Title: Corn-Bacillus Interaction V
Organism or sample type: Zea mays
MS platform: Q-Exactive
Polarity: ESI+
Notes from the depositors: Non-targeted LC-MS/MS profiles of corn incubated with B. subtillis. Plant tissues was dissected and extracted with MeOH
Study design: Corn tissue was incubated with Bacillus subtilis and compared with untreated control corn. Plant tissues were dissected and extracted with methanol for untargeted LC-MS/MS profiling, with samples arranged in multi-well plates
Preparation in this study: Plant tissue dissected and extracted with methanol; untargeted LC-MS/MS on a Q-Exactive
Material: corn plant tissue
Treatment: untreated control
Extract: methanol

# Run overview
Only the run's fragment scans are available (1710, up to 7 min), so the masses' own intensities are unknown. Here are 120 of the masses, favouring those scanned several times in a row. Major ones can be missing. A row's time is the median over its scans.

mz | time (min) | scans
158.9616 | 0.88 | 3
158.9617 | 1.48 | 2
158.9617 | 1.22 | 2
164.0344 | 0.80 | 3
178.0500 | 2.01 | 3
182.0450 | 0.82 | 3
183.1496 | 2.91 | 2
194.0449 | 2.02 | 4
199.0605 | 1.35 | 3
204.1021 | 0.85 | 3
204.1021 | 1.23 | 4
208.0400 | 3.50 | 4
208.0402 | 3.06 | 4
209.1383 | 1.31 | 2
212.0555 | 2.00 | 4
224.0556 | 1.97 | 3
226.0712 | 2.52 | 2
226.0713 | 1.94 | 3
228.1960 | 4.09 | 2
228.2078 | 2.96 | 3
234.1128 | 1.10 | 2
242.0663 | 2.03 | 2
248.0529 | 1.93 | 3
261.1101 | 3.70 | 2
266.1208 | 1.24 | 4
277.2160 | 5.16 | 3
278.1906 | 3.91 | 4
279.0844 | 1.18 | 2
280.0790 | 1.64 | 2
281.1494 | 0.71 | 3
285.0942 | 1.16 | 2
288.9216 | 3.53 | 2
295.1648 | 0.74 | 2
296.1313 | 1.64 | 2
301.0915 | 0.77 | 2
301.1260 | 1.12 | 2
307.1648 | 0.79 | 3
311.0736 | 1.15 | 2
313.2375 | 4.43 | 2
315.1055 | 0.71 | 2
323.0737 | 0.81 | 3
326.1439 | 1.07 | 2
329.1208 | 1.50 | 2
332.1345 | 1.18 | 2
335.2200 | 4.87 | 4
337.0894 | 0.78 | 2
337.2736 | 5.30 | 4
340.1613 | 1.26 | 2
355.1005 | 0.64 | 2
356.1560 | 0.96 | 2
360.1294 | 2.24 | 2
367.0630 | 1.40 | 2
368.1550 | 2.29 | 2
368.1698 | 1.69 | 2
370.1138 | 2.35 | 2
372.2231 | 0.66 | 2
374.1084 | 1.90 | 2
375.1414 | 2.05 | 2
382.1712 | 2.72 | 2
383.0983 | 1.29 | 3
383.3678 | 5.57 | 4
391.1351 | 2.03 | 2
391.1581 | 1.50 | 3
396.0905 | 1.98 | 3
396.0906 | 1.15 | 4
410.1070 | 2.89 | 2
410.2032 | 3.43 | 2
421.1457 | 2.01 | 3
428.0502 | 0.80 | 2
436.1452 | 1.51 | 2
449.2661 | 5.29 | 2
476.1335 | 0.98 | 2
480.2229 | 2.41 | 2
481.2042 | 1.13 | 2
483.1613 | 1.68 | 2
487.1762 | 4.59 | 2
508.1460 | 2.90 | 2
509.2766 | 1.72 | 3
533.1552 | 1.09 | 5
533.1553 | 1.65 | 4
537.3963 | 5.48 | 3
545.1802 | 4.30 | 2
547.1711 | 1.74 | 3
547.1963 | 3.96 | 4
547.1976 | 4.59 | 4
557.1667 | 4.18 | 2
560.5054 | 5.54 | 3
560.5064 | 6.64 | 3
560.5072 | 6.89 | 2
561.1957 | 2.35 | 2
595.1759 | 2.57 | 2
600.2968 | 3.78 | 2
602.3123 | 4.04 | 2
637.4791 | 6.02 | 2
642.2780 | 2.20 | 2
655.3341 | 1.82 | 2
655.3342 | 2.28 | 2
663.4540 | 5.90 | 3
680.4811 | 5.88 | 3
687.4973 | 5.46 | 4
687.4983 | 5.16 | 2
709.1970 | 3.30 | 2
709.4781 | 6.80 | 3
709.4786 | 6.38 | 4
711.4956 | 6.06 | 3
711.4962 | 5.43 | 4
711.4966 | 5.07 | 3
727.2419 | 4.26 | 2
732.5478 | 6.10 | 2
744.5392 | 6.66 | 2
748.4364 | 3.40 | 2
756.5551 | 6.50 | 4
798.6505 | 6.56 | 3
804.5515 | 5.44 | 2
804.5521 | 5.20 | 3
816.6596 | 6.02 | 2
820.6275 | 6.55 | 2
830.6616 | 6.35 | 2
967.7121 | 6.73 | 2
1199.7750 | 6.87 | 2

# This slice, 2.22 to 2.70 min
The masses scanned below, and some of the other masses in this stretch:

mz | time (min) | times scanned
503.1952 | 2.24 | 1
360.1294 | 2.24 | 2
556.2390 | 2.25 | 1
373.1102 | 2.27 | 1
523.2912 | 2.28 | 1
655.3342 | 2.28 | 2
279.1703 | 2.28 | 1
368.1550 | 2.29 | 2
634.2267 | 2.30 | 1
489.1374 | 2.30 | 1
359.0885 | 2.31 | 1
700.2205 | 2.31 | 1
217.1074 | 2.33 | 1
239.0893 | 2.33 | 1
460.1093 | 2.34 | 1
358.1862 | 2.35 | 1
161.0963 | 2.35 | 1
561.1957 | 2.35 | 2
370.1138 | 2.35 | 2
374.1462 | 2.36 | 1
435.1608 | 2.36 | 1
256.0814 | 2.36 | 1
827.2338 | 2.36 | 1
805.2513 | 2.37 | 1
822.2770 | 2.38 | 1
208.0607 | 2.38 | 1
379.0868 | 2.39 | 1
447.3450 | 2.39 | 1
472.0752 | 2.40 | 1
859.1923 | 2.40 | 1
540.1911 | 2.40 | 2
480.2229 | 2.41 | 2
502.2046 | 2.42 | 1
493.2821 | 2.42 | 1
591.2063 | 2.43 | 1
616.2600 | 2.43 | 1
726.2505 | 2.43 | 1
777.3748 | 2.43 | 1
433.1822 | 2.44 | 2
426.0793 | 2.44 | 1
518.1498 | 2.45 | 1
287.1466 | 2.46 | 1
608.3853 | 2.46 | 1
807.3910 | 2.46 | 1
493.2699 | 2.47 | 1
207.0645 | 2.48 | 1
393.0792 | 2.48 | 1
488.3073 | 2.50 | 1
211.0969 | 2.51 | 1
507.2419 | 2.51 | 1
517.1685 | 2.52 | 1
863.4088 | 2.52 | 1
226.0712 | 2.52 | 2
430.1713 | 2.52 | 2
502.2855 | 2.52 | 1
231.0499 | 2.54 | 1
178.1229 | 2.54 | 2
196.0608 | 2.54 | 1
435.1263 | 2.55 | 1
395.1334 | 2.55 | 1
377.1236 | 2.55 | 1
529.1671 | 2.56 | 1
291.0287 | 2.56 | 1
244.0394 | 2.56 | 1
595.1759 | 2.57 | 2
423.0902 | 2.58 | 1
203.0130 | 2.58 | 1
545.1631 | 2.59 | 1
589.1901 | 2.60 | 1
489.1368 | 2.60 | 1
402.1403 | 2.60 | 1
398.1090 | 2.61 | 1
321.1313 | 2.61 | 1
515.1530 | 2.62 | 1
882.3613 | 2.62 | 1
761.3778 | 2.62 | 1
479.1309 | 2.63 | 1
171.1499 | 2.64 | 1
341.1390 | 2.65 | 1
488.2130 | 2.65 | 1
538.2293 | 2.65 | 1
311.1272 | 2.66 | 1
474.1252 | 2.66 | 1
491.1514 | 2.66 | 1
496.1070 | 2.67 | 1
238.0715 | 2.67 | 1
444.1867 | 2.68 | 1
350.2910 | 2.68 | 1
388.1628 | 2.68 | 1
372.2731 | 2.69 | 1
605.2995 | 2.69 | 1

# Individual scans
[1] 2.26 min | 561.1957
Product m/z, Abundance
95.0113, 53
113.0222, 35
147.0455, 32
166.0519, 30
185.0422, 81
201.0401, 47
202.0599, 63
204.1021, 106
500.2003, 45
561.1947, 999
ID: Best ion formula, uncertain: C26H34NaO12+.
Fragment ions:
  561.1947 = precursor
  500.2003 = C25H33NaO9+•
  202.0599 = C10H11NaO3+•
  201.0401 = C8H9O6+
  185.0422 = C6H10NaO5+
  95.0113 = C3H4NaO2+

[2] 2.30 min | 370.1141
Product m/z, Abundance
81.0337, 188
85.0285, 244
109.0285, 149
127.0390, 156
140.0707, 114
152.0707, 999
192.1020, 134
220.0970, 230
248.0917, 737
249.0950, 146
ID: Best ion formula, uncertain: C16H20NO9+.
Fragment ions:
  248.0917 = C13H14NO4+ loss of C3H6O5
  220.0970 = C12H14NO3+ loss of C4H6O6
  192.1020 = C11H14NO2+ loss of C5H6O7
  152.0707 = C8H10NO2+
  140.0707 = C7H10NO2+
  127.0390 = C6H7O3+
  109.0285 = C6H5O2+
  85.0285 = C4H5O2+
  81.0337 = C5H5O+

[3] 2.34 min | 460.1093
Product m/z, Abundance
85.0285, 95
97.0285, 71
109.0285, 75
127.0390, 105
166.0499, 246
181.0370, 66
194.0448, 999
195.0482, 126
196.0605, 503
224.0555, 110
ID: The ion is C18H22NO13+.
Fragment ions:
  224.0555 = C10H10NO5+
  196.0605 = C9H10NO4+
  194.0448 = C9H8NO4+
  166.0499 = C8H8NO3+
  127.0390 = C6H7O3+
  109.0285 = C6H5O2+
  97.0285 = C5H5O2+
  85.0285 = C4H5O2+

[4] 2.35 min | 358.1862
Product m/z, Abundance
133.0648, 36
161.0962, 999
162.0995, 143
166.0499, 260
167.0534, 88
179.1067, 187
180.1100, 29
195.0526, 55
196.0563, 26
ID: The ion is C17H28NO7+.
Fragment ions:
  179.1067 = C11H15O2+ loss of C6H13NO5
  166.0499 = C8H8NO3+ loss of C9H20O4
  161.0962 = C11H13O+ loss of C6H15NO6

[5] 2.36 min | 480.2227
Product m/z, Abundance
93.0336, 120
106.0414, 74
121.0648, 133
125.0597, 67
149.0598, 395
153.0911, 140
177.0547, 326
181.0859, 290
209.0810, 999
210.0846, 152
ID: C24H34NO9+; most likely C24H30O9 as [M+NH4]+. No structure assigned.
Fragment ions:
  209.0810 = C11H13O4+
  181.0859 = C10H13O3+
  177.0547 = C10H9O3+
  153.0911 = C9H13O2+
  149.0598 = C9H9O2+
  125.0597 = C7H9O2+
  121.0648 = C8H9O+
  93.0336 = C6H5O+

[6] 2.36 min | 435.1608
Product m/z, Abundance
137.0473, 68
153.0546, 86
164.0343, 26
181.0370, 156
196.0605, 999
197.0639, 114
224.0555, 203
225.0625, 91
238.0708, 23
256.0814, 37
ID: C17H27N2O11+; most likely C17H23NO11 as [M+NH4]+. No structure assigned.
Fragment ions:
  224.0555 = C10H10NO5+
  196.0605 = C9H10NO4+
  181.0370 = C8H7NO4+•
  153.0546 = C8H9O3+
Possible structures for C17H23NO11 [M+NH4]+ (probability):
  HDM2BOA-glucoside, COc1ccc2c(c1OC)OC(OC1OC(CO)C(O)C(O)C1O)C(=O)N2OC, p=48%
  something else, p=52%

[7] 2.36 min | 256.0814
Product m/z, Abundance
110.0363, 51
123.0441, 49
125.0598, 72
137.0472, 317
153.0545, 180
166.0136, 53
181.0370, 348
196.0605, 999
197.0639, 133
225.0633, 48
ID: The ion is C11H14NO6+.
Fragment ions:
  196.0605 = C9H10NO4+ loss of C2H4O2
  181.0370 = C8H7NO4+•
  166.0136 = C7H4NO4+ loss of C4H10O2
  153.0545 = C8H9O3+ loss of C3H5NO3
  137.0472 = C7H7NO2+•
  125.0598 = C7H9O2+ loss of C4H5NO4
  123.0441 = C7H7O2+ loss of C4H7NO4

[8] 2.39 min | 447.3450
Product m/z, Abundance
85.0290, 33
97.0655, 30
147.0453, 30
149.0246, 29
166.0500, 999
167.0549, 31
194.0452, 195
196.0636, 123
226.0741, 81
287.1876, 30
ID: Best ion formula, uncertain: C28H47O4+. This scan alone may not settle the call. Much of the strong signal is not assigned to this ion.

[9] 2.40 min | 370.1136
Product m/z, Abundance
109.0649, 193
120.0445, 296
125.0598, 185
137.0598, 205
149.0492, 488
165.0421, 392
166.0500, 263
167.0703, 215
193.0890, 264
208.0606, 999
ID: C16H20NO9+; most likely C16H19NO9 as [M+H]+. No structure assigned.
Fragment ions:
  208.0606 = C10H10NO4+ loss of C6H10O5
  193.0890 = C14H11N+•
  167.0703 = C9H11O3+
  166.0500 = C8H8NO3+
  165.0421 = C8H7NO3+•
  137.0598 = C8H9O2+
  125.0598 = C7H9O2+
  120.0445 = C7H6NO+
  109.0649 = C7H9O+

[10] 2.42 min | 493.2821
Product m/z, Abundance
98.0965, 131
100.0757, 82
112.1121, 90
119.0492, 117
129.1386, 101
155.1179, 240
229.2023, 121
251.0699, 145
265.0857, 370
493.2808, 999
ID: [M+H]+ of C28H36N4O4; a weak lead is O=C1C2c3cc(ccc3OC2c2ccc(O)cc2)C2CC(O)=NCCCN1CCCCNCCCN2 or something close to it.
Fragment ions:
  493.2808 = precursor
  265.0857 = C17H13O3+
  251.0699 = C16H11O3+
  229.2023 = C11H25N4O+
  155.1179 = C8H15N2O+
  129.1386 = C7H17N2+
  119.0492 = C8H7O+
  112.1121 = C7H14N+
  100.0757 = C5H10NO+
  98.0965 = C6H12N+
Possible structures for C28H36N4O4 [M+H]+ (probability):
  O=C1C2c3cc(ccc3OC2c2ccc(O)cc2)C2CC(O)=NCCCN1CCCCNCCCN2, p=35%
  O=C1CC2NCCCNCCCCN(CCCN1)C(=O)C=Cc1ccc(O)c(c1)Oc1ccc2cc1, p=12%
  O=C1CC2NCCCNCCCCN(CCCN1)C(=O)C1c3c(cccc32)OC1c1ccc(O)cc1, p=11%
  O=C1CC2NCCCCNCCCN(CCCN1)C(=O)C1c3cc2ccc3OC1c1ccc(O)cc1, p=6%
  something else, p=36%

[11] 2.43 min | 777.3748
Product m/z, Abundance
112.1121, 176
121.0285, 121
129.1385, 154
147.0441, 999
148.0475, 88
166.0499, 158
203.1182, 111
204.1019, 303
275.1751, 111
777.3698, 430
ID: C33H54N8NaO12+; most likely C33H54N8O12 as [M+Na]+. No structure assigned. This ion alone may not settle the call.
Fragment ions:
  777.3698 = precursor
  275.1751 = C16H23N2O2+
  204.1019 = C12H14NO2+
  203.1182 = C12H15N2O+
  166.0499 = C8H8NO3+
  147.0441 = C9H7O2+
  129.1385 = C7H17N2+
  121.0285 = C7H5O2+
  112.1121 = C7H14N+

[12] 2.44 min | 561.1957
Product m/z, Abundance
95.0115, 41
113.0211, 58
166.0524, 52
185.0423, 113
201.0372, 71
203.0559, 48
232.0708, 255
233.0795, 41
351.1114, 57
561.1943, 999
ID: C26H34NaO12+; most likely C26H34O12 as [M+Na]+. No structure assigned.
Fragment ions:
  561.1943 = precursor
  233.0795 = C11H14NaO4+
  232.0708 = C11H13NaO4+•
  203.0559 = C8H11O6+
  201.0372 = C6H10NaO6+
  185.0423 = C6H10NaO5+
  113.0211 = C3H6NaO3+

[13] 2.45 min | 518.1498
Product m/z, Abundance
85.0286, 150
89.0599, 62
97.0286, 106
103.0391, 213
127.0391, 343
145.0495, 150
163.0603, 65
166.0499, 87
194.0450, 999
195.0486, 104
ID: C21H28NO14+; most likely C21H27NO14 as [M+H]+. No structure assigned. Likely class: Saccharolipids.
Fragment ions:
  194.0450 = C9H8NO4+
  166.0499 = C8H8NO3+
  163.0603 = C6H11O5+
  145.0495 = C6H9O4+
  127.0391 = C6H7O3+
  103.0391 = C4H7O3+
  97.0286 = C5H5O2+
  89.0599 = C4H9O2+
  85.0286 = C4H5O2+
Possible structures for C21H27NO14 [M+H]+ (probability):
  COc1ccc2c(c1)OC(OC1OC(COC(=O)CC(C)(O)CC(=O)O)C(O)C(O)C1O)C(=O)N2O (in silico), p=12%
  something else, p=88%

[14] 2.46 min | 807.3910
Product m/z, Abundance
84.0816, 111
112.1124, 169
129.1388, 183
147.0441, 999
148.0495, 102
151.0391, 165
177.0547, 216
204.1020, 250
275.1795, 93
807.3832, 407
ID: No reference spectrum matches. Formula: undetermined. By mass alone: 129.1388 C7H17N2+, 112.1124 C7H14N+, 84.0816 C5H10N+.

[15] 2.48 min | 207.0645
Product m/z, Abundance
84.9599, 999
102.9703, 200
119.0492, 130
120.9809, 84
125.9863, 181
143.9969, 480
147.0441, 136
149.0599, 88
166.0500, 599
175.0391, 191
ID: Reads as calcium adduct ion (CaC5H15N2O4+).

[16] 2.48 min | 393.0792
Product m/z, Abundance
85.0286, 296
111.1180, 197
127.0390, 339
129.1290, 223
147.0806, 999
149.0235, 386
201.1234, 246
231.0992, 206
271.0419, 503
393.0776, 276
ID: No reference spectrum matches. Formula: undetermined. By mass alone: 127.0390 C6H7O3+, 85.0286 C4H5O2+.

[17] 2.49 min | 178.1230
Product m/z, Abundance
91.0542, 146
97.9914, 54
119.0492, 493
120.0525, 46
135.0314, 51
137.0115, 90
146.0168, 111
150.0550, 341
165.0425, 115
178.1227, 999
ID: The ion is C11H16NO+.

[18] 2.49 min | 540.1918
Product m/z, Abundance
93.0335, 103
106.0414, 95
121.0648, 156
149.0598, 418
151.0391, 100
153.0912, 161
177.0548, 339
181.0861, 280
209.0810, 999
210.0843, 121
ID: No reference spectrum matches. Formula: undetermined. By mass alone: 121.0648 C8H9O+, 93.0335 C6H5O+.

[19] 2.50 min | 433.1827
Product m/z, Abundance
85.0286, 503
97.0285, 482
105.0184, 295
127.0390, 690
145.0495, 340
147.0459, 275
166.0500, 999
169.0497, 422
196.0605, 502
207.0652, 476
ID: C18H29N2O10+; most likely C18H25NO10 as [M+NH4]+. No structure assigned. This scan alone may not settle the call.
Fragment ions:
  207.0652 = C11H11O4+
  196.0605 = C9H10NO4+
  169.0497 = C8H9O4+
  166.0500 = C8H8NO3+
  145.0495 = C6H9O4+
  127.0390 = C6H7O3+
  105.0184 = C3H5O4+
  97.0285 = C5H5O2+
  85.0286 = C4H5O2+

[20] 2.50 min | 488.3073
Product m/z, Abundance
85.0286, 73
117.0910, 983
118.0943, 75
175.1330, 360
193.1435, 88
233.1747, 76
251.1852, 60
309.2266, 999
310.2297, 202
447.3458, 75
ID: C21H46NO11+; most likely C21H42O11 as [M+NH4]+. No structure assigned.
Fragment ions:
  309.2266 = C15H33O6+ loss of C6H13NO5
  251.1852 = C12H27O5+
  233.1747 = C12H25O4+
  193.1435 = C9H21O4+
  175.1330 = C9H19O3+
  117.0910 = C6H13O2+
  85.0286 = C4H5O2+
Possible structures for C21H42O11 [M+NH4]+ (probability):
  CC(O)COC(C)COC(C)COC(C)COC(C)COC1OC(CO)C(O)C(O)C1O (in silico), p=7%
  CC(CO)OCC(C)OCC(C)OCC(C)OCC(C)OC1OC(CO)C(O)C(O)C1O (in silico), p=6%
  something else, p=87%

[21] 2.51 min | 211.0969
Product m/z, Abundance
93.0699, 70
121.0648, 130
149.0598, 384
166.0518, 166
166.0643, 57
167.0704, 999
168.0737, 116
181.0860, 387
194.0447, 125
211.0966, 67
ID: The ion is C11H15O4+.
Fragment ions:
  211.0966 = precursor
  181.0860 = C10H13O3+ loss of CH2O
  167.0704 = C9H11O3+ loss of C2H4O
  149.0598 = C9H9O2+ loss of C2H6O2
  121.0648 = C8H9O+ loss of C3H6O3
  93.0699 = C7H9+ loss of C4H6O4

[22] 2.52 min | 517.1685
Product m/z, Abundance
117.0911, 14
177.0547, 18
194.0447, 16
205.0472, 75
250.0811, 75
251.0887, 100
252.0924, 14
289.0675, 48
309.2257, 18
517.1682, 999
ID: C24H30NaO11+; most likely C24H30O11 as [M+Na]+. No structure assigned.
Fragment ions:
  517.1682 = precursor
  289.0675 = C13H14NaO6+
  251.0887 = C11H16NaO5+
  250.0811 = C11H15NaO5+•
  205.0472 = C9H10NaO4+
  177.0547 = C10H9O3+
  117.0911 = C6H13O2+

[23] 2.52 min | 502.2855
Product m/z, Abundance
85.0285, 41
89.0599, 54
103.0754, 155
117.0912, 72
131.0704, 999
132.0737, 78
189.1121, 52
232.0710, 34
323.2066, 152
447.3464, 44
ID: C21H44NO12+; most likely C21H40O12 as [M+NH4]+. No structure assigned.
Fragment ions:
  323.2066 = C15H31O7+ loss of C6H13NO5
  189.1121 = C9H17O4+
  131.0704 = C6H11O3+
  117.0912 = C6H13O2+
  103.0754 = C5H11O2+
  89.0599 = C4H9O2+
  85.0285 = C4H5O2+

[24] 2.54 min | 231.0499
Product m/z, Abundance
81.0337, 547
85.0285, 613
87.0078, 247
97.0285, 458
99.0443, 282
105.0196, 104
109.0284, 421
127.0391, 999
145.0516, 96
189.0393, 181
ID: The ion is C9H11O7+.
Fragment ions:
  189.0393 = C7H9O6+ loss of C2H2O
  127.0391 = C6H7O3+ loss of C3H4O4
  109.0284 = C6H5O2+ loss of C3H6O5
  99.0443 = C5H7O2+ loss of C4H4O5
  97.0285 = C5H5O2+ loss of C4H6O5
  87.0078 = C3H3O3+ loss of C6H8O4
  85.0285 = C4H5O2+ loss of C5H6O5
  81.0337 = C5H5O+ loss of C4H6O6

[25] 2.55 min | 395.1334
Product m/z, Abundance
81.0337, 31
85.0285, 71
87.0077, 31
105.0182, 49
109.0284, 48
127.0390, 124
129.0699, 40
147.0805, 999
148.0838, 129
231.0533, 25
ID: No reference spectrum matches. Formula: undetermined. By mass alone: 127.0390 C6H7O3+, 85.0285 C4H5O2+.

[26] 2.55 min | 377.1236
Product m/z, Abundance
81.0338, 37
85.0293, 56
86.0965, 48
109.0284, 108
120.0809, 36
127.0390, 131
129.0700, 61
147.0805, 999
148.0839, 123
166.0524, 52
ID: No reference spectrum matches. Formula: undetermined. By mass alone: 129.0700 C10H9+, 127.0390 C6H7O3+, 109.0284 C6H5O2+.

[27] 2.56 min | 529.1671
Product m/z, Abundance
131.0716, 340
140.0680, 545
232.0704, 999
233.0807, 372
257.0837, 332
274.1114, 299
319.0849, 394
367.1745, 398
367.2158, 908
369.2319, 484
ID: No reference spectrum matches. Formula: undetermined.

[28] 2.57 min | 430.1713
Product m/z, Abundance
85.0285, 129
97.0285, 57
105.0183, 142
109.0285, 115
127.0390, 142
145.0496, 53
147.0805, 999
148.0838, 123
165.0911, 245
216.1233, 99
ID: C19H28NO10+; most likely C19H24O10 as [M+NH4]+. No structure assigned.
Fragment ions:
  216.1233 = C10H18NO4+
  165.0911 = C10H13O2+
  147.0805 = C10H11O+
  145.0496 = C6H9O4+
  127.0390 = C6H7O3+
  109.0285 = C6H5O2+
  105.0183 = C3H5O4+
  97.0285 = C5H5O2+
  85.0285 = C4H5O2+

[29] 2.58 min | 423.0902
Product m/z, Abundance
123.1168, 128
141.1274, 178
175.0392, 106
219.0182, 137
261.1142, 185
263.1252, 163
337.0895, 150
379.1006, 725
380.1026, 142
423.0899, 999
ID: C17H20NaO11+; most likely C17H20O11 as [M+Na]+. No structure assigned. This ion alone may not settle the call.
Fragment ions:
  423.0899 = precursor
  379.1006 = C16H20NaO9+ loss of CO2
  337.0895 = C14H18NaO8+ loss of C3H2O3
  175.0392 = C10H7O3+
  141.1274 = C9H17O+
  123.1168 = C9H15+

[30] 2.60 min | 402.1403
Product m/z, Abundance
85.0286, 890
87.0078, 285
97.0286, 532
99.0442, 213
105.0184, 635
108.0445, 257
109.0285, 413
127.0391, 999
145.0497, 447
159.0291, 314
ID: The ion is C17H24NO10+.
Fragment ions:
  159.0291 = C6H7O5+
  145.0497 = C6H9O4+
  127.0391 = C6H7O3+
  109.0285 = C6H5O2+
  105.0184 = C3H5O4+
  99.0442 = C5H7O2+
  97.0286 = C5H5O2+
  87.0078 = C3H3O3+
  85.0286 = C4H5O2+

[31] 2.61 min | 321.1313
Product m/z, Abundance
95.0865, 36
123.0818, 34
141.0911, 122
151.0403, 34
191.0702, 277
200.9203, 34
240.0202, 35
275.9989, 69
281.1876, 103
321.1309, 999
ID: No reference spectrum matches. Formula: undetermined. By mass alone: 141.0911 C8H13O2+.

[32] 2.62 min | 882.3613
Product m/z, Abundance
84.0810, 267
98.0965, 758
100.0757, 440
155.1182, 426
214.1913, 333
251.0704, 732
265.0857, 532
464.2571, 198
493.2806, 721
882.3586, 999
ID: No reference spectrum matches. Formula: undetermined. By mass alone: 155.1182 C8H15N2O+, 100.0757 C5H10NO+, 98.0965 C6H12N+, 84.0810 C5H10N+.

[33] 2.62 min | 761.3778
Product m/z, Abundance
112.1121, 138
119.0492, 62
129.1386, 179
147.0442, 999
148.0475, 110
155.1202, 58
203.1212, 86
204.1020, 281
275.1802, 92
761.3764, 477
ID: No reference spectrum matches. Formula: undetermined. By mass alone: 129.1386 C7H17N2+, 112.1121 C7H14N+.

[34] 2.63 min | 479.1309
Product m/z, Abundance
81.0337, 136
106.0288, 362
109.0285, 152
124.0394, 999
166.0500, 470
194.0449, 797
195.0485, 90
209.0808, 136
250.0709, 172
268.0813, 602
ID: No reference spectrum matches. Formula: undetermined. By mass alone: 124.0394 C6H6NO2+, 109.0285 C6H5O2+, 81.0337 C5H5O+.

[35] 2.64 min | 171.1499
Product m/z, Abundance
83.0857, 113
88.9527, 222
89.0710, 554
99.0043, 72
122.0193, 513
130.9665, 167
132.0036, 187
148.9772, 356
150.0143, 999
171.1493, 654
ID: Best ion formula, uncertain: C9H19N2O+. May be an in-source fragment. Much of the strong signal is not assigned to this ion.

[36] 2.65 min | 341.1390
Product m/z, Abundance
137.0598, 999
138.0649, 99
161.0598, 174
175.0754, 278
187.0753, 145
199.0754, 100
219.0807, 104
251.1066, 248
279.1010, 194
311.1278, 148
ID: The ion is C20H21O5+.
Fragment ions:
  311.1278 = C19H19O4+ loss of CH2O
  279.1010 = C18H15O3+ loss of C2H6O2
  251.1066 = C17H15O2+ loss of C3H6O3
  219.0807 = C16H11O+ loss of C4H10O4
  199.0754 = C13H11O2+ loss of C7H10O3
  187.0753 = C12H11O2+ loss of C8H10O3
  175.0754 = C11H11O2+ loss of C9H10O3
  161.0598 = C10H9O2+ loss of C10H12O3
  137.0598 = C8H9O2+

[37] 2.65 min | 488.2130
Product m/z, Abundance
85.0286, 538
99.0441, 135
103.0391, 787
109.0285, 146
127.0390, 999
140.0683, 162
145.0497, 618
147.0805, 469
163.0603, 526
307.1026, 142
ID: C22H34NO11+; most likely C22H30O11 as [M+NH4]+. No structure assigned. Likely class: Saccharolipids.
Fragment ions:
  307.1026 = C12H19O9+ loss of C10H15NO2
  163.0603 = C6H11O5+
  147.0805 = C10H11O+
  145.0497 = C6H9O4+
  127.0390 = C6H7O3+
  109.0285 = C6H5O2+
  103.0391 = C4H7O3+
  99.0441 = C5H7O2+
  85.0286 = C4H5O2+
Possible structures for C22H30O11 [M+NH4]+ (probability):
  C=CCc1ccc(OC2OC(COC(=O)CC(C)(O)CC(=O)O)C(O)C(O)C2O)c(OC)c1 (in silico), p=15%
  something else, p=85%

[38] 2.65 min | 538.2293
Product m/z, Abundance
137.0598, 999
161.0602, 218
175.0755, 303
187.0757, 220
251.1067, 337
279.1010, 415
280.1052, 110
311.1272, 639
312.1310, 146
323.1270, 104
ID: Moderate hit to Dehydrodiconiferyl alcohol 4-O-beta-D-glucopyranoside, c1(C2Oc3c(OC)cc(C=CCO)cc3C2CO)ccc(OC2OC(CO)C(O)C(O)C2O)c(OC)c1; C26H32O11 as [M+NH4]+. The formula is firmer than the structure. Compound class: 2-arylbenzofuran flavonoids.
Fragment ions:
  311.1272 = C19H19O4+
  279.1010 = C18H15O3+
  251.1067 = C17H15O2+
  187.0757 = C12H11O2+
  175.0755 = C11H11O2+
  161.0602 = C10H9O2+
  137.0598 = C8H9O2+

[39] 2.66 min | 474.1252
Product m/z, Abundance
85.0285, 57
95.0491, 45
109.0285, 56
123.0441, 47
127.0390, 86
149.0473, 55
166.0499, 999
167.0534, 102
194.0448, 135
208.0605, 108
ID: The ion is C19H24NO13+. Likely class: Organooxygen compounds.
Fragment ions:
  208.0605 = C10H10NO4+
  194.0448 = C9H8NO4+
  166.0499 = C8H8NO3+
  127.0390 = C6H7O3+
  123.0441 = C7H7O2+
  109.0285 = C6H5O2+
  95.0491 = C6H7O+
  85.0285 = C4H5O2+

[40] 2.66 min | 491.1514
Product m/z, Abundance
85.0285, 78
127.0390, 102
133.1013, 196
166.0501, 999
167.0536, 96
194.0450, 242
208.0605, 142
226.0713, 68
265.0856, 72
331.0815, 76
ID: C19H27N2O13+; most likely C19H23NO13 as [M+NH4]+. No structure assigned.
Fragment ions:
  331.0815 = C17H15O7+
  265.0856 = C17H13O3+
  226.0713 = C10H12NO5+
  208.0605 = C10H10NO4+
  194.0450 = C9H8NO4+
  166.0501 = C8H8NO3+
  133.1013 = C10H13+
  127.0390 = C6H7O3+
  85.0285 = C4H5O2+
Possible structures for C19H23NO13 [M+NH4]+ (probability):
  COc1ccc2c(c1)OC(OC1OC(COC(=O)CC(=O)O)C(O)C(O)C1O)C(=O)N2OC (in silico), p=15%
  something else, p=85%

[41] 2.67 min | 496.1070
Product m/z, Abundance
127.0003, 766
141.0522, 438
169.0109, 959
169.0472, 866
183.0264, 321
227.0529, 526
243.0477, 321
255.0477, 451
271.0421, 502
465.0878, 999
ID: Appears at about the same time as scan 40, and the two masses fit one molecule, C19H23NO13, as [M+NH4]+ there and [M+Na]+ here. The ion is then C19H23NNaO13+.
Fragment ions:
  465.0878 = C18H20NNaO12+•
  271.0421 = C9H12NaO8+
  255.0477 = C9H12NaO7+
  243.0477 = C8H12NaO7+
  227.0529 = C8H12NaO6+
  183.0264 = C6H8NaO5+
  169.0472 = C6H10NaO4+
  169.0109 = C5H6NaO5+
  141.0522 = C5H10NaO3+
  127.0003 = C3H4NaO4+

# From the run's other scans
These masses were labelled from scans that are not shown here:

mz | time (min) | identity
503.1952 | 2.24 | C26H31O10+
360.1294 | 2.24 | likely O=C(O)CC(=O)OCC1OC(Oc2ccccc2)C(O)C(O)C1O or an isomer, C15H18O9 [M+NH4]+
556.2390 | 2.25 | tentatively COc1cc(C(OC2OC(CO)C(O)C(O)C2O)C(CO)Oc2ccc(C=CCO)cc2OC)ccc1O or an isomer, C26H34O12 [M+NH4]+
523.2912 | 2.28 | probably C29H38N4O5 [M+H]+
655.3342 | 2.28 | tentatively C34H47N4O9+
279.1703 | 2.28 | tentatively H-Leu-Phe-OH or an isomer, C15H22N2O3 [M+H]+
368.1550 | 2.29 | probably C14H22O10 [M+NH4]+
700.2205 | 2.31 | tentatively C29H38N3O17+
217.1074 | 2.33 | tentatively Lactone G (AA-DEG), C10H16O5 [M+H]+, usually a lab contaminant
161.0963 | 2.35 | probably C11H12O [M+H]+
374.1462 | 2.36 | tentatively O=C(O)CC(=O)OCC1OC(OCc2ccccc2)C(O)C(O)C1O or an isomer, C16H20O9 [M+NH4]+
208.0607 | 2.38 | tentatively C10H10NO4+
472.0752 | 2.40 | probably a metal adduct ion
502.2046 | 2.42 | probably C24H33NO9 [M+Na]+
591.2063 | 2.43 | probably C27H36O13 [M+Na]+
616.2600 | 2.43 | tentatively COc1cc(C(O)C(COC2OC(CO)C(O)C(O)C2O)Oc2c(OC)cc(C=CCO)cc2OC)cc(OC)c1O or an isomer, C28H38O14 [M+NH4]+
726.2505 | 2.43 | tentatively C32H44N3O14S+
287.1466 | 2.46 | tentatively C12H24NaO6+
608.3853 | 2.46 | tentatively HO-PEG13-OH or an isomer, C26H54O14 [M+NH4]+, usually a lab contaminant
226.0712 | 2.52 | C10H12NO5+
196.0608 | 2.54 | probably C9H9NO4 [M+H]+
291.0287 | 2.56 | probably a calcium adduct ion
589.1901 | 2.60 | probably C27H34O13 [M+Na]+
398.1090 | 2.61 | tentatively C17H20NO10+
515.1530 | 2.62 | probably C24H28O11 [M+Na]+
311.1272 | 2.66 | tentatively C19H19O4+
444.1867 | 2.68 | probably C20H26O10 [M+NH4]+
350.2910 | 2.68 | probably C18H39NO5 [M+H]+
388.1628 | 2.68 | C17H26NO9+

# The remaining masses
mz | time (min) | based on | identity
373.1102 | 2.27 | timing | probably [M+Na]+ of the molecule that gives 368.1550 (C14H22O10)
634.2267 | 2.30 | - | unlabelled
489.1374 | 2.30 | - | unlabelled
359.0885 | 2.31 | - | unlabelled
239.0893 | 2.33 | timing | probably [M+Na]+ of the molecule that gives 217.1074 (tentatively Lactone G (AA-DEG)), usually a lab contaminant
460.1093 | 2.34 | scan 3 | C18H22NO13+
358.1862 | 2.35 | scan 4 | C17H28NO7+
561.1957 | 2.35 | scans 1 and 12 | probably C26H34O12 [M+Na]+
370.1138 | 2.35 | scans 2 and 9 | probably C16H19NO9 [M+H]+
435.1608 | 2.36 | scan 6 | probably C17H23NO11 [M+NH4]+
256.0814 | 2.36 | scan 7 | C11H14NO6+
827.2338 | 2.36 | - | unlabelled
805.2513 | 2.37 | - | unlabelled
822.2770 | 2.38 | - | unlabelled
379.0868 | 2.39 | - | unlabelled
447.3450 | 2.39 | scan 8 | tentatively C28H47O4+ (the spectrum may be mixed)
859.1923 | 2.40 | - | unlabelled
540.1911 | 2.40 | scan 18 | unlabelled
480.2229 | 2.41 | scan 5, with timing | probably [M+H]+ of the molecule that gives 502.2046 (C24H33NO9)
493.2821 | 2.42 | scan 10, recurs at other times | tentatively O=C1C2c3cc(ccc3OC2c2ccc(O)cc2)C2CC(O)=NCCCN1CCCCNCCCN2 or an isomer, C28H36N4O4 [M+H]+ (perhaps background, or a peak's tail)
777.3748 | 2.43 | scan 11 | probably C33H54N8O12 [M+Na]+
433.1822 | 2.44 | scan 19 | probably C18H25NO10 [M+NH4]+
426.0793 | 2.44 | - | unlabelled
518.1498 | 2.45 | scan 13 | probably C21H27NO14 [M+H]+
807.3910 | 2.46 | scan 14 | unlabelled
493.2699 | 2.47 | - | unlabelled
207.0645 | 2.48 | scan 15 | probably a calcium adduct ion
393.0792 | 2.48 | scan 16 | unlabelled
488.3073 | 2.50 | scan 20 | probably C21H42O11 [M+NH4]+
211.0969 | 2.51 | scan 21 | C11H15O4+
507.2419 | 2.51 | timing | probably [M+Na]+ of the molecule that gives 502.2855 (C21H40O12)
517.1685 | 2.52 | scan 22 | probably C24H30O11 [M+Na]+
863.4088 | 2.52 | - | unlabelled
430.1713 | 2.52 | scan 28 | probably C19H24O10 [M+NH4]+
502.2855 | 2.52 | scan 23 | probably C21H40O12 [M+NH4]+
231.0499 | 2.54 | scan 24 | C9H11O7+
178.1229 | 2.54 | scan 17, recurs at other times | probably C11H16NO+ (perhaps background, or a peak's tail)
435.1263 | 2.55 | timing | probably [M+Na]+ of the molecule that gives 430.1713 (C19H24O10)
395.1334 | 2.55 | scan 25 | unlabelled
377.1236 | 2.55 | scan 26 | unlabelled
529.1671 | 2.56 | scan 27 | unlabelled
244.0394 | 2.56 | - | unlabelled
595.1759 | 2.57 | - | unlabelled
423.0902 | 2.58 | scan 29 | probably C17H20O11 [M+Na]+
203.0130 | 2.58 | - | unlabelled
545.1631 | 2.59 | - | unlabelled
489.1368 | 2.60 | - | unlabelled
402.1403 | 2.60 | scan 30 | C17H24NO10+
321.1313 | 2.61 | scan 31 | unlabelled
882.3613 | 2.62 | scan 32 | unlabelled
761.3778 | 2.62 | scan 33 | unlabelled
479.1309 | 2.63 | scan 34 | unlabelled
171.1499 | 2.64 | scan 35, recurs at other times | tentatively C9H19N2O+ (the spectrum may be mixed) (perhaps background, or a peak's tail)
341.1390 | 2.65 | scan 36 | C20H21O5+
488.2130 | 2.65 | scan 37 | probably C22H30O11 [M+NH4]+
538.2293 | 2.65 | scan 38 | tentatively Dehydrodiconiferyl alcohol 4-O-beta-D-glucopyranoside or an isomer, C26H32O11 [M+NH4]+
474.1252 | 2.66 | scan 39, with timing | probably [M+H]+ of the molecule that gives 491.1514 (C19H23NO13)
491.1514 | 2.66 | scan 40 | probably C19H23NO13 [M+NH4]+
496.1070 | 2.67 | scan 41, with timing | probably [M+Na]+ of the molecule that gives 491.1514 (C19H23NO13)
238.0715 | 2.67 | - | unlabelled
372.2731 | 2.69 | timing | probably [M+Na]+ of the molecule that gives 350.2910 (C18H39NO5)
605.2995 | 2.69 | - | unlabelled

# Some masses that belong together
- At 2.29 min, 2 masses probably come from one molecule, C14H22O10: 368.1550 [M+NH4]+ and 373.1102 [M+Na]+.
- At 2.33 min, 2 masses probably come from one molecule, tentatively Lactone G (AA-DEG) (C10H16O5), usually a lab contaminant: 217.1074 [M+H]+ and 239.0893 [M+Na]+.
- At 2.42 min, 2 masses probably come from one molecule, C24H33NO9: 502.2046 [M+Na]+ and 480.2229 [M+H]+.
- At 2.52 min, 2 masses probably come from one molecule, C19H24O10: 430.1713 [M+NH4]+ and 435.1263 [M+Na]+.
- At 2.52 min, 2 masses probably come from one molecule, C21H40O12: 502.2855 [M+NH4]+ and 507.2419 [M+Na]+.
- At 2.66 min, 3 masses probably come from one molecule, C19H23NO13: 491.1514 [M+NH4]+, 474.1252 [M+H]+ and 496.1070 [M+Na]+.
- At 2.68 min, 2 masses probably come from one molecule, C18H39NO5: 350.2910 [M+H]+ and 372.2731 [M+Na]+.